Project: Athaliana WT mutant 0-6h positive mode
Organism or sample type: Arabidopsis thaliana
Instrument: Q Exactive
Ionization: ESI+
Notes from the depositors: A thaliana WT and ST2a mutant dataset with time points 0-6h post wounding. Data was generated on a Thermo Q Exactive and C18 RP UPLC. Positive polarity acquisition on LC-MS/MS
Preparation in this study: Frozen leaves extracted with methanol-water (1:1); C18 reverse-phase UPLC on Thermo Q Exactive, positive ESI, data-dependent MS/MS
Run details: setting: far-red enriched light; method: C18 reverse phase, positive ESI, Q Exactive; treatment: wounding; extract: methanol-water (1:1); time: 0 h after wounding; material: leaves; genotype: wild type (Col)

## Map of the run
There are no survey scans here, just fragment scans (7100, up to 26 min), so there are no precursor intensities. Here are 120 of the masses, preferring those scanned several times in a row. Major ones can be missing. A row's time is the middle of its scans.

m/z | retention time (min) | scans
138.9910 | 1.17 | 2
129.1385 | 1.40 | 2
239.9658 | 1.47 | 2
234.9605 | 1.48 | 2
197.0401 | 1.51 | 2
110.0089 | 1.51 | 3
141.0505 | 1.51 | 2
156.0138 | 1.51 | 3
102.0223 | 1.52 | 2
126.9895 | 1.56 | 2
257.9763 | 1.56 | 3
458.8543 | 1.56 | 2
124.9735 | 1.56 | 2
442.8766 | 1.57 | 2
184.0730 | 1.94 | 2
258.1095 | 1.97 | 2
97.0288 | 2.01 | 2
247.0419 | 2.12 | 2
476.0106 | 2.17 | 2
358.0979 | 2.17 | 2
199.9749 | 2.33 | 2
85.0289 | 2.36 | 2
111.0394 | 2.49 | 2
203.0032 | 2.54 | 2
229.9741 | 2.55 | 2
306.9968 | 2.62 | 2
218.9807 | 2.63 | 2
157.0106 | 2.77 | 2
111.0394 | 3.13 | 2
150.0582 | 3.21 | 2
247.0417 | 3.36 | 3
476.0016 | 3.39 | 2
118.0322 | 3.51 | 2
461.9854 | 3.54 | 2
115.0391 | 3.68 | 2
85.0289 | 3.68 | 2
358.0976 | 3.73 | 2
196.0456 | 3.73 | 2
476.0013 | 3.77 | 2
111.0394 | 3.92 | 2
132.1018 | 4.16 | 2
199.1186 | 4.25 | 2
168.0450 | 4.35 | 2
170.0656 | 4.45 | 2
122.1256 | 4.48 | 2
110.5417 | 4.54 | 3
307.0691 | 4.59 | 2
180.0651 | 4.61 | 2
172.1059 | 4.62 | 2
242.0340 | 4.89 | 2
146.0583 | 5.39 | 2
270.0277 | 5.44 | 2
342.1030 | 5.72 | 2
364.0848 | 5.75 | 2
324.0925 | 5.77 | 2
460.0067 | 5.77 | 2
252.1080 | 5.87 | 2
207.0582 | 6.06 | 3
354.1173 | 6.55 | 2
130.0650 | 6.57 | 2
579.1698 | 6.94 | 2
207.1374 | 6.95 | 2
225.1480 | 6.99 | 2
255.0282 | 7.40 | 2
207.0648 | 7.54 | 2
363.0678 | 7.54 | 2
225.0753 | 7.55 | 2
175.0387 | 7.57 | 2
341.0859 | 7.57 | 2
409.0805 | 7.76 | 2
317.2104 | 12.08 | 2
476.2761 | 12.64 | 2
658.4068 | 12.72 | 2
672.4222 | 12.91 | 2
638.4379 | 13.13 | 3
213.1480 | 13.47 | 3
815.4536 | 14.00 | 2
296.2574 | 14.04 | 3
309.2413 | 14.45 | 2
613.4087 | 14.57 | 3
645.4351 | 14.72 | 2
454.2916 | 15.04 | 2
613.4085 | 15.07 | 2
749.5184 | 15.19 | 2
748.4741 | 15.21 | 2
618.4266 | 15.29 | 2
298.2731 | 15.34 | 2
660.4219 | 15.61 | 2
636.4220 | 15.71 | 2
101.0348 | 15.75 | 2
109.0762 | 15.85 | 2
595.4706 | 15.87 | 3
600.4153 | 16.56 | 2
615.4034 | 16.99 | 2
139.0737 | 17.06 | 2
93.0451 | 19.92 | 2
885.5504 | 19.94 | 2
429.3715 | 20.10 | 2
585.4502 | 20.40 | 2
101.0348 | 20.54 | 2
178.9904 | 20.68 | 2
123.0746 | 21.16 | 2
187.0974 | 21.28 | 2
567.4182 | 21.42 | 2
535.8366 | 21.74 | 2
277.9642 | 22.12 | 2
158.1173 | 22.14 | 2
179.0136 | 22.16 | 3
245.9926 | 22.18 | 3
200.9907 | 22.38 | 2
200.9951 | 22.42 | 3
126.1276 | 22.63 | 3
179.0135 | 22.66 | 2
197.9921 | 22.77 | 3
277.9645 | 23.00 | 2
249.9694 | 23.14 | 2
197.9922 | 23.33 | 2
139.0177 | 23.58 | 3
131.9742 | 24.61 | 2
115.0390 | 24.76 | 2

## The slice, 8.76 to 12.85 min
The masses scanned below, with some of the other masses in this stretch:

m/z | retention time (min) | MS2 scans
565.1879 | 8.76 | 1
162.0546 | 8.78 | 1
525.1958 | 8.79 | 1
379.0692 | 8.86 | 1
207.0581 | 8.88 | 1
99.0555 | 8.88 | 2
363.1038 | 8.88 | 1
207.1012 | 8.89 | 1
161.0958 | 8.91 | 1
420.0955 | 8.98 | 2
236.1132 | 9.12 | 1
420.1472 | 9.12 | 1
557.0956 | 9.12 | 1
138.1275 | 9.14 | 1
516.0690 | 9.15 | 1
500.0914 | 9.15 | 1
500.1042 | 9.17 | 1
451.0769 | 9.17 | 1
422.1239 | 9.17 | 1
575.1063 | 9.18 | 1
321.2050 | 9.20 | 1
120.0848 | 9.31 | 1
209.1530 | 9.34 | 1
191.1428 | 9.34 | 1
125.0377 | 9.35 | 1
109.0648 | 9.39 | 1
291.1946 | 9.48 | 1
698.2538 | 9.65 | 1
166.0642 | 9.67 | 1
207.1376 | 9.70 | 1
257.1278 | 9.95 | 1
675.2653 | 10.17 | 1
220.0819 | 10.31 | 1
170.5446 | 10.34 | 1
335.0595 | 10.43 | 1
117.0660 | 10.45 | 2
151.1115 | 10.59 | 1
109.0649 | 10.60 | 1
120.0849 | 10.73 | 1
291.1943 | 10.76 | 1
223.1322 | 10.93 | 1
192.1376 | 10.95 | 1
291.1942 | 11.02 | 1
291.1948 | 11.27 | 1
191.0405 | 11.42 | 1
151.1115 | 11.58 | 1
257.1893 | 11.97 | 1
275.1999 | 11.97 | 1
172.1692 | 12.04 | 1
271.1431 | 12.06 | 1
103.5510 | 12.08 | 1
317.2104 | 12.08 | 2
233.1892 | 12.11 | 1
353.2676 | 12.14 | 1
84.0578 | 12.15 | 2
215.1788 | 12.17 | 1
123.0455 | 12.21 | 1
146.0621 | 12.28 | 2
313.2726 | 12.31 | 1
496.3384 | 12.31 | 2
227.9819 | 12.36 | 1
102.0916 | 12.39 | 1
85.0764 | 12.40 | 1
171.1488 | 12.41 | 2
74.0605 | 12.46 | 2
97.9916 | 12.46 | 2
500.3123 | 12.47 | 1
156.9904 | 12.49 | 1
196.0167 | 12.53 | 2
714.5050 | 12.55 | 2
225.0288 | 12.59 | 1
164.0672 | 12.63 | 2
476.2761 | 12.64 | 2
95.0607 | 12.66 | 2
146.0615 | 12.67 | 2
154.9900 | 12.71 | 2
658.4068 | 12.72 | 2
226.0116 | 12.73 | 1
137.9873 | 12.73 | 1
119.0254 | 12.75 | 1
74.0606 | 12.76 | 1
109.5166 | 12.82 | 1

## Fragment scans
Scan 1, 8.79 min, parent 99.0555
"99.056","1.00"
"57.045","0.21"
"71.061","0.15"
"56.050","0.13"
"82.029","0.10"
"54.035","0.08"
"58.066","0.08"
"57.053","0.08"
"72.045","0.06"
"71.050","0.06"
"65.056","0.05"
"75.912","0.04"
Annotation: Likely formula C4H6N2O ([M+H]+, ion C4H7N2O+).
Peaks: 54.035: C3H4N+ loss of CH3NO | 56.050: C3H6N+ loss of HNCO | 57.045: C2H5N2+ loss of C2H2O | 71.061: C3H7N2+ loss of CO | 72.045: C3H6NO+ loss of HCN | 82.029: C4H4NO+ loss of NH3 | 99.056: C4H7N2O+ (precursor)
Structure candidates for C4H6N2O [M+H]+, most likely first: 3-amino-1,3-dihydropyrrol-2-one, NC1C=CNC1=O 7% | 4,6-dihydro-1H-pyridazin-5-one, O=C1CC=NNC1 4% | 2,5-diazabicyclo[2.2.0]hexan-3-one, O=C1NC2CNC12 3% | 4-iminopyrrolidin-2-one, N=C1CNC(=O)C1 3% | 1,5-diazaspiro[2.3]hexan-4-one, O=C1NCC12CN2 3% | none of these 80%

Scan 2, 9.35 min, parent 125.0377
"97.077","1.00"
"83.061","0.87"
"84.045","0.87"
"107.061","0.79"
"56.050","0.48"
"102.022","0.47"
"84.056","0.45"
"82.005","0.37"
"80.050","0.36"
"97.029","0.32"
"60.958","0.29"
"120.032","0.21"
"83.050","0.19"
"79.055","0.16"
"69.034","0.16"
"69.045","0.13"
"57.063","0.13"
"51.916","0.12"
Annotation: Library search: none. No formula scored well.

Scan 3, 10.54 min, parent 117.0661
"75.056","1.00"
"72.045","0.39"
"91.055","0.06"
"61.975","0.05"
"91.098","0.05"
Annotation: Likely formula C4H8N2O2 ([M+H]+, ion C4H9N2O2+). A better scan would help confirm this.
Peaks: 72.045: C3H6NO+ loss of CH3NO | 75.056: C2H7N2O+ loss of C2H2O
Structure candidates for C4H8N2O2 [M+H]+, most likely first: N-Acetylglycinamide, CC(=O)NCC(N)=O 12% | CC(=O)NNC(C)=O 10% | none of these 78%

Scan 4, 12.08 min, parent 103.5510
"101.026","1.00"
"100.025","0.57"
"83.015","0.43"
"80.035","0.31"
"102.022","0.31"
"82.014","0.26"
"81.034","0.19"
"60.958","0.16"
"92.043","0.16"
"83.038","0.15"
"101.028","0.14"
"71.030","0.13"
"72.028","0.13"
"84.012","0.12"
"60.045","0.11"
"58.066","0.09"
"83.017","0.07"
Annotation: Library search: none. No formula scored well.

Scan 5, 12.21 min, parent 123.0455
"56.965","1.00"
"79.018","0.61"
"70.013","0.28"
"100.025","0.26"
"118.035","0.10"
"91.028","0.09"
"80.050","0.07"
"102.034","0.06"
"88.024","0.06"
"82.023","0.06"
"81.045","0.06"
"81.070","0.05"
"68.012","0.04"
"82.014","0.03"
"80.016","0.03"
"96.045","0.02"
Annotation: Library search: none. No formula scored well. Low-mass fragments fit 79.018 C5H3O+.

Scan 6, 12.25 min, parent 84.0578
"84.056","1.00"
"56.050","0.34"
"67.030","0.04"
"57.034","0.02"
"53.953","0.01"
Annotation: Likely formula C3H5N3 ([M+H]+, ion C3H6N3+).

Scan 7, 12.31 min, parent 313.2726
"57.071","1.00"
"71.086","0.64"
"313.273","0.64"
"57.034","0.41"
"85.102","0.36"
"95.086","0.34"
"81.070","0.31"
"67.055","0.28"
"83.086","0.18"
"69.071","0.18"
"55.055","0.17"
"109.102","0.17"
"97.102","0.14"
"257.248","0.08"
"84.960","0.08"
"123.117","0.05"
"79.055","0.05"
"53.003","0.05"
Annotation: Probably MG 16:0, C19H38O4, as [M+H-H2O]+.
Peaks: 53.003: C3HO+ | 55.055: C4H7+ | 57.034: C3H5O+ | 57.071: C4H9+ | 67.055: C5H7+ | 69.071: C5H9+ | 71.086: C5H11+ | 79.055: C6H7+ | 81.070: C6H9+ | 83.086: C6H11+ | 85.102: C6H13+ | 95.086: C7H11+ | 97.102: C7H13+ | 109.102: C8H13+ | 123.117: C9H15+ loss of C10H22O3 | 257.248: C16H33O2+ loss of C3H4O | 313.273: C19H37O3+ (precursor)

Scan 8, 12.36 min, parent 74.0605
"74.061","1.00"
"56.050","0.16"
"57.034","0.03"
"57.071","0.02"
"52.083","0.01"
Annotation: Ion formula probably C3H8NO+.
Peaks: 56.050: C3H6N+ loss of H2O | 57.034: C3H5O+ loss of NH3 | 74.061: C3H8NO+ (precursor)
Structure candidates for C3H7NO [M+H]+, most likely first: 2-aminoprop-2-en-1-ol, C=C(N)CO 15% | N-Methylacetamide, CNC(C)=O 11% | Propanamide, CCC(N)=O 9% | 3-aminoprop-2-en-1-ol, NC=CCO 8% | Aminoacetone, CC(=O)CN 7% | none of these 50%

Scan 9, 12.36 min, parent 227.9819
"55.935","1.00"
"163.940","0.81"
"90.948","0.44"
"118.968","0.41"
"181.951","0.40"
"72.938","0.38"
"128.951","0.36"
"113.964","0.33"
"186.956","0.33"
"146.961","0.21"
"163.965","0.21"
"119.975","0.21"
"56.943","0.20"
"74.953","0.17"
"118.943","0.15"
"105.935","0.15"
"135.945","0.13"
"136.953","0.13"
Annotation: Reads as inorganic or metal-containing ion.

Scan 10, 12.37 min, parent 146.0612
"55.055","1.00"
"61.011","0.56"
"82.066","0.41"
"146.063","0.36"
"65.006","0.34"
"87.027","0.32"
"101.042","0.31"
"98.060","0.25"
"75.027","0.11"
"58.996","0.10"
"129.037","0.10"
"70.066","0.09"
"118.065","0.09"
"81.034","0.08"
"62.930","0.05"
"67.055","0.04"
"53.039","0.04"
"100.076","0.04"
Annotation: Likely formula C6H11NOS ([M+H]+, ion C6H12NOS+).
Peaks: 53.039: C4H5+ loss of C2H7NOS | 55.055: C4H7+ loss of C2H5NOS | 58.996: C2H3S+ loss of C4H9NO | 61.011: C2H5S+ loss of C4H7NO | 65.006: CH5OS+ loss of C5H7N | 67.055: C5H7+ loss of CH5NOS | 70.066: C4H8N+ loss of C2H4OS | 75.027: C3H7S+ loss of C3H5NO | 81.034: C5H5O+ | 82.066: C5H8N+ loss of CH4OS | 87.027: C4H7S+ loss of C2H5NO | 98.060: C5H8NO+ loss of CH4S | 101.042: C5H9S+ loss of CH3NO | 129.037: C6H9OS+ loss of NH3 | 146.063: C6H12NOS+ (precursor)

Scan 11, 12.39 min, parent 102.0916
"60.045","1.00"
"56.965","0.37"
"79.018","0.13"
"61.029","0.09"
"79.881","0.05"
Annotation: Ion formula probably C5H12NO+. May be an in-source fragment.
Peaks: 60.045: C2H6NO+ loss of C3H6

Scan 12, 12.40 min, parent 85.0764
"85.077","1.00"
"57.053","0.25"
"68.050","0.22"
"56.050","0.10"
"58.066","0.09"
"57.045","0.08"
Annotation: Likely formula C4H8N2 ([M+H]+, ion C4H9N2+).
Peaks: 56.050: C3H6N+ loss of CH3N | 57.045: C2H5N2+ loss of C2H4 | 58.066: C3H8N+ loss of HCN | 68.050: C4H6N+ loss of NH3 | 85.077: C4H9N2+ (precursor)

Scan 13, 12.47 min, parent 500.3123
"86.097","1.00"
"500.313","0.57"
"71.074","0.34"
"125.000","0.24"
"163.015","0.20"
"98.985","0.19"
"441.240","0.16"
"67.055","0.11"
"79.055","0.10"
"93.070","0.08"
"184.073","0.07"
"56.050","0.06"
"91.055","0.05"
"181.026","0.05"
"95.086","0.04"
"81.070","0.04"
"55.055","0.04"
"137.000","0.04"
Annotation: Tentatively the lipid LPC 18:3 (C26H48NO7P, [M+H-H2O]+).
Peaks: 55.055: C4H7+ | 56.050: C3H6N+ | 67.055: C5H7+ | 79.055: C6H7+ | 81.070: C6H9+ | 86.097: C5H12N+ | 91.055: C7H7+ | 93.070: C7H9+ | 95.086: C7H11+ | 98.985: H4O4P+ | 125.000: C2H6O4P+ | 163.015: C5H8O4P+ | 181.026: C5H10O5P+ | 184.073: C5H15NO4P+ | 500.313: C26H47NO6P+ (precursor)

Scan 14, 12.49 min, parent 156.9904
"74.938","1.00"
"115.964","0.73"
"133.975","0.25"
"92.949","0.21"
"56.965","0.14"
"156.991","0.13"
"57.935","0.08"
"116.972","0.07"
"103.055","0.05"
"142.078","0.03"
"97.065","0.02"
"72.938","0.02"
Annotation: Reads as inorganic or metal-containing ion.

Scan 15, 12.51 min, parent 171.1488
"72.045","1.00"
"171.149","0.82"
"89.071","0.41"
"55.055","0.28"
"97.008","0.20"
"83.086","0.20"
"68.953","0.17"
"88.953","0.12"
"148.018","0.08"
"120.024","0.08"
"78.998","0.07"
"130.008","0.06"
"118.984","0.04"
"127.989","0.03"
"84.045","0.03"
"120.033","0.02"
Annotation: [M+H]+ of C9H18N2O; best candidate, uncertain: 3-Cyclohexyl-1,1-dimethylurea, CN(C)C(=O)NC1CCCCC1.
Peaks: 55.055: C4H7+ loss of C5H12N2O | 72.045: C3H6NO+ loss of C6H13N | 83.086: C6H11+ loss of C3H8N2O | 89.071: C3H9N2O+ loss of C6H10 | 171.149: C9H19N2O+ (precursor)
Structure candidates for C9H18N2O [M+H]+, most likely first: 3-Cyclohexyl-1,1-dimethylurea, CN(C)C(=O)NC1CCCCC1 51% | none of these 49%

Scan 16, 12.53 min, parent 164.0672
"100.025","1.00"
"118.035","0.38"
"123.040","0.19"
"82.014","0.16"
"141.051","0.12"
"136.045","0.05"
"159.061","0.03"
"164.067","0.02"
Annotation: Likely magnesium adduct ion: MgC6H10N3O+.

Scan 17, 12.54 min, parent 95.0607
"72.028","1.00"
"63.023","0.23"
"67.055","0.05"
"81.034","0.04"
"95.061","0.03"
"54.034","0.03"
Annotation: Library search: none. No formula scored well. Low-mass fragments fit 67.055 C5H7+, 63.023 C5H3+.

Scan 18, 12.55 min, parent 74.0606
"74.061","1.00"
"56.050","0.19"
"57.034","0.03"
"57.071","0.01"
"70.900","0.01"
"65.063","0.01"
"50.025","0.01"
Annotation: Ion formula probably C3H8NO+.
Peaks: 56.050: C3H6N+ loss of H2O | 57.034: C3H5O+ loss of NH3 | 74.061: C3H8NO+ (precursor)
Structure candidates for C3H7NO [M+H]+, most likely first: 2-aminoprop-2-en-1-ol, C=C(N)CO 15% | N-Methylacetamide, CNC(C)=O 11% | Propanamide, CCC(N)=O 9% | 3-aminoprop-2-en-1-ol, NC=CCO 8% | Aminoacetone, CC(=O)CN 7% | none of these 50%

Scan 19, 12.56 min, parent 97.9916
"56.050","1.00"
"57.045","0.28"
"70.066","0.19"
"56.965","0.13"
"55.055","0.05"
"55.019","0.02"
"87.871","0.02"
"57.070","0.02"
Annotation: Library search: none. No formula scored well.

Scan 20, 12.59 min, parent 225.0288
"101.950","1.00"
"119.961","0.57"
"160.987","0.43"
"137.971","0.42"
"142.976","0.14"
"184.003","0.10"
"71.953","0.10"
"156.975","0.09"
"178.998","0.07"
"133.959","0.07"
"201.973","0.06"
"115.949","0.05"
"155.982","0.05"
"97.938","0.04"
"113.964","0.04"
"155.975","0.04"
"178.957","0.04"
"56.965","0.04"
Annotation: Reads as inorganic or metal-containing ion.

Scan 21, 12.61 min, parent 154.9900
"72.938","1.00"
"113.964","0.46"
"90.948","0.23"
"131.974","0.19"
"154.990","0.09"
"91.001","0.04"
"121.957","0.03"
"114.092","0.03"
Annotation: Reads as inorganic or metal-containing ion.

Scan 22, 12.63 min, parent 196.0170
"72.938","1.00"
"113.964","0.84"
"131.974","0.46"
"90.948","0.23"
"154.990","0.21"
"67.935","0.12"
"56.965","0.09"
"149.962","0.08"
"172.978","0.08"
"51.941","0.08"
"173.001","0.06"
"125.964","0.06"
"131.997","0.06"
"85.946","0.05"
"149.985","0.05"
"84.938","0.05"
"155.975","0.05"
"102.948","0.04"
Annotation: Reads as inorganic or metal-containing ion.

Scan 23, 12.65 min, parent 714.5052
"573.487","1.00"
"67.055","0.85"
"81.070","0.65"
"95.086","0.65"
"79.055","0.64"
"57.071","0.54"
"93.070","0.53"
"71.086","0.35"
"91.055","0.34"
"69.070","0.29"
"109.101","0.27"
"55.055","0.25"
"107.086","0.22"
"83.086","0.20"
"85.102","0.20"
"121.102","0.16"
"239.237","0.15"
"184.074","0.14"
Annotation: Composition C39H73NO8P+; not identified further. Class: Glycerophospholipids.
Peaks: 55.055: C4H7+ | 57.071: C4H9+ | 67.055: C5H7+ | 69.070: C5H9+ | 71.086: C5H11+ | 79.055: C6H7+ | 81.070: C6H9+ | 83.086: C6H11+ | 85.102: C6H13+ | 91.055: C7H7+ | 93.070: C7H9+ | 95.086: C7H11+ | 107.086: C8H11+ | 109.101: C8H13+ | 121.102: C9H13+ | 184.074: C5H15NO4P+

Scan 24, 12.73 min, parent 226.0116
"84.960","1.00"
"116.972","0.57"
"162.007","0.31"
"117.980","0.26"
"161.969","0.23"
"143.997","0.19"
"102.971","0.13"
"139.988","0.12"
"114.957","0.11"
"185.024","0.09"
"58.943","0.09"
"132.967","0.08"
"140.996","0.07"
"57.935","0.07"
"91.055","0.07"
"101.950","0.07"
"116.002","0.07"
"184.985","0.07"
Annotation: Reads as inorganic or metal-containing ion.

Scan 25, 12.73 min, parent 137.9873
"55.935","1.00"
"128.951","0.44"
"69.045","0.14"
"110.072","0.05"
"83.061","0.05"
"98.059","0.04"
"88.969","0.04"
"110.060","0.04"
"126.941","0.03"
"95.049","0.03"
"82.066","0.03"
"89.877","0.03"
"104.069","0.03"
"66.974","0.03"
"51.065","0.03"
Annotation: Reads as inorganic or metal-containing ion.

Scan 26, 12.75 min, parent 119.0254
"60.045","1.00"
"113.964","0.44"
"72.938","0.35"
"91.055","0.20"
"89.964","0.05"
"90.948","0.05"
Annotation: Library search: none. No formula scored well.

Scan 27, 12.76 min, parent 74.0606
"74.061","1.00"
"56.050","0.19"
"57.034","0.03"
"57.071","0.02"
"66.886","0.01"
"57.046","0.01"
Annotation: Ion formula probably C3H8NO+.
Peaks: 56.050: C3H6N+ loss of H2O | 57.034: C3H5O+ loss of NH3 | 74.061: C3H8NO+ (precursor)
Structure candidates for C3H7NO [M+H]+, most likely first: 2-aminoprop-2-en-1-ol, C=C(N)CO 15% | N-Methylacetamide, CNC(C)=O 11% | Propanamide, CCC(N)=O 9% | 3-aminoprop-2-en-1-ol, NC=CCO 8% | Aminoacetone, CC(=O)CN 7% | none of these 50%

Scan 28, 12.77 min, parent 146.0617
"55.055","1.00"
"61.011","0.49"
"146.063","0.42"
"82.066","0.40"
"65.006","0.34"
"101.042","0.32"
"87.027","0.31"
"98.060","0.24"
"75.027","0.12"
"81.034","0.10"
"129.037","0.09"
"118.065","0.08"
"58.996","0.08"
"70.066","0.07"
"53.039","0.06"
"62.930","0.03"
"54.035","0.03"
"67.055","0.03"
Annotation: Likely formula C6H11NOS ([M+H]+, ion C6H12NOS+).
Peaks: 53.039: C4H5+ loss of C2H7NOS | 55.055: C4H7+ loss of C2H5NOS | 58.996: C2H3S+ loss of C4H9NO | 61.011: C2H5S+ loss of C4H7NO | 65.006: CH5OS+ loss of C5H7N | 70.066: C4H8N+ loss of C2H4OS | 75.027: C3H7S+ loss of C3H5NO | 81.034: C5H5O+ | 82.066: C5H8N+ loss of CH4OS | 87.027: C4H7S+ loss of C2H5NO | 98.060: C5H8NO+ loss of CH4S | 101.042: C5H9S+ loss of CH3NO | 129.037: C6H9OS+ loss of NH3 | 146.063: C6H12NOS+ (precursor)

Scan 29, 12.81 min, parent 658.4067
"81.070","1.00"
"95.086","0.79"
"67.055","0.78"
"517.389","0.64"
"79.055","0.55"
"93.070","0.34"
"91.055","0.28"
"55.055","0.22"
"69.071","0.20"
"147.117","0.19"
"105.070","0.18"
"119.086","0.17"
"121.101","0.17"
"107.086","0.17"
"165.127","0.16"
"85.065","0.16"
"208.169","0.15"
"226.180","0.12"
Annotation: Ion formula probably C34H61NO9P+.
Peaks: 55.055: C4H7+ | 67.055: C5H7+ | 69.071: C5H9+ | 79.055: C6H7+ | 81.070: C6H9+ | 85.065: C5H9O+ | 91.055: C7H7+ | 93.070: C7H9+ | 95.086: C7H11+ | 105.070: C8H9+ | 107.086: C8H11+ | 119.086: C9H11+ | 121.101: C9H13+ | 147.117: C11H15+ | 165.127: C11H17O+ | 208.169: C13H22NO+ | 517.389: C32H53O5+ loss of C2H8NO4P

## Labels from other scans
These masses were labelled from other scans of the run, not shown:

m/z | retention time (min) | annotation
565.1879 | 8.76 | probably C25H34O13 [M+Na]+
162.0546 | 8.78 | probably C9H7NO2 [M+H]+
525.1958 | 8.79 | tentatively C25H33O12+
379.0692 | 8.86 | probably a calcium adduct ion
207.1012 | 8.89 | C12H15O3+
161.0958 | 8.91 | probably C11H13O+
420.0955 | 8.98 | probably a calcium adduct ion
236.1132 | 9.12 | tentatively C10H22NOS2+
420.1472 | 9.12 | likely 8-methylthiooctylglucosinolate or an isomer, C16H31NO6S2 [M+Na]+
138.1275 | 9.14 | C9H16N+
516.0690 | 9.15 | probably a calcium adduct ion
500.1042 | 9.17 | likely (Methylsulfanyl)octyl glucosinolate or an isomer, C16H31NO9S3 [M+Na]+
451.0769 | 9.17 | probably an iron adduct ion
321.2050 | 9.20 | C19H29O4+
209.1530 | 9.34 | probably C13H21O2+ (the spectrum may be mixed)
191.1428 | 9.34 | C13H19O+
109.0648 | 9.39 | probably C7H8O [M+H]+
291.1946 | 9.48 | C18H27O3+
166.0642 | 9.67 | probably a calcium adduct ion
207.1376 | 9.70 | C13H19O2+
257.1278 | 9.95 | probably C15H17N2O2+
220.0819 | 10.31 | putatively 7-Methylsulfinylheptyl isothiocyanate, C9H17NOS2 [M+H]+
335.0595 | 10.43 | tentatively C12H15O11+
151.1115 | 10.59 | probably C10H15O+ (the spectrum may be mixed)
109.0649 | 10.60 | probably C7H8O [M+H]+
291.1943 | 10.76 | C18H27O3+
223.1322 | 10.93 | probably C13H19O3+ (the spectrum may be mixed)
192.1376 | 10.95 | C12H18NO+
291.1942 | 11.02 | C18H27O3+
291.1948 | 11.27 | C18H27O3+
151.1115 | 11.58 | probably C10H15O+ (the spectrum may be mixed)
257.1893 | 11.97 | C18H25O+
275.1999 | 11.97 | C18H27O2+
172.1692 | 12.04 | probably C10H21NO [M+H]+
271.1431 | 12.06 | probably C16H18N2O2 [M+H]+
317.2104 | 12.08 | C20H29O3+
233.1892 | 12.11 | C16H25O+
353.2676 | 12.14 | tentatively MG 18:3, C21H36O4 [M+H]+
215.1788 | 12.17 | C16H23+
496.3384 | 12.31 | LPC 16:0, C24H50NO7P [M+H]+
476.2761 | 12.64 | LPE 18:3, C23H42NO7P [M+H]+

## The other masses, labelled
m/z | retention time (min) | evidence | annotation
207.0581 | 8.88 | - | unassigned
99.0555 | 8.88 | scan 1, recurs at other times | probably C4H6N2O [M+H]+ (perhaps background, or a peak's tail)
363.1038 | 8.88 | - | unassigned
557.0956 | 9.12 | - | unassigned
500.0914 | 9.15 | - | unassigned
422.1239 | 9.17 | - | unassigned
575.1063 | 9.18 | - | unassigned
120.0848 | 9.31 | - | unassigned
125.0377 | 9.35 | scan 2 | unassigned
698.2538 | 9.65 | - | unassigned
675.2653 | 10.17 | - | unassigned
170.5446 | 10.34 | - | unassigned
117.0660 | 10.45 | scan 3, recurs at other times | probably C4H8N2O2 [M+H]+ (perhaps background, or a peak's tail)
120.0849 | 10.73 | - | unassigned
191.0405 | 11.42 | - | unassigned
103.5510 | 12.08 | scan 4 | unassigned
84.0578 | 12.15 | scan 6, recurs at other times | probably C3H5N3 [M+H]+ (perhaps background, or a peak's tail)
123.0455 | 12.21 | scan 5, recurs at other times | unassigned (perhaps background, or a peak's tail)
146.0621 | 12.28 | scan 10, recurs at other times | probably C6H11NOS [M+H]+ (perhaps background, or a peak's tail)
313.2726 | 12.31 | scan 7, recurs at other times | likely MG 16:0, C19H38O4 [M+H-H2O]+ (perhaps background, or a peak's tail)
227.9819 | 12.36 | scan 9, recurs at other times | probably an inorganic or metal-containing ion (perhaps background, or a peak's tail)
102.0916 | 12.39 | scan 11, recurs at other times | tentatively C5H12NO+ (perhaps background, or a peak's tail)
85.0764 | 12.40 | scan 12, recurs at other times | probably C4H8N2 [M+H]+ (perhaps background, or a peak's tail)
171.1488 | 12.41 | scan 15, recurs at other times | tentatively 3-Cyclohexyl-1,1-dimethylurea, C9H18N2O [M+H]+ (perhaps background, or a peak's tail)
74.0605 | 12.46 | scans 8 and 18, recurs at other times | tentatively C3H8NO+ (perhaps background, or a peak's tail)
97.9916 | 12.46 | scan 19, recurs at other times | unassigned (perhaps background, or a peak's tail)
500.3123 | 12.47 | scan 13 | tentatively LPC 18:3, C26H48NO7P [M+H-H2O]+
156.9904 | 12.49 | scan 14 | probably an inorganic or metal-containing ion
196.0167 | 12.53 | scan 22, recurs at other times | probably an inorganic or metal-containing ion (perhaps background, or a peak's tail)
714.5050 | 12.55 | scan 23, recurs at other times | C39H73NO8P+ (perhaps background, or a peak's tail)
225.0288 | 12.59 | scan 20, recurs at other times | probably an inorganic or metal-containing ion (perhaps background, or a peak's tail)
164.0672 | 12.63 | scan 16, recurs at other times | probably a magnesium adduct ion (perhaps background, or a peak's tail)
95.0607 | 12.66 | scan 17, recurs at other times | unassigned (perhaps background, or a peak's tail)
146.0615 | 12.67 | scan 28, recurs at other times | probably C6H11NOS [M+H]+ (perhaps background, or a peak's tail)
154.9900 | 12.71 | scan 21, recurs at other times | probably an inorganic or metal-containing ion (perhaps background, or a peak's tail)
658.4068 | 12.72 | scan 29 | tentatively C34H61NO9P+
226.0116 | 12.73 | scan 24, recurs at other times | probably an inorganic or metal-containing ion (perhaps background, or a peak's tail)
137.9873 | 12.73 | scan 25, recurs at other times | probably an inorganic or metal-containing ion (perhaps background, or a peak's tail)
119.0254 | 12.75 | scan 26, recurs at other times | unassigned (perhaps background, or a peak's tail)
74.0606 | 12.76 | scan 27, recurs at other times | tentatively C3H8NO+ (perhaps background, or a peak's tail)
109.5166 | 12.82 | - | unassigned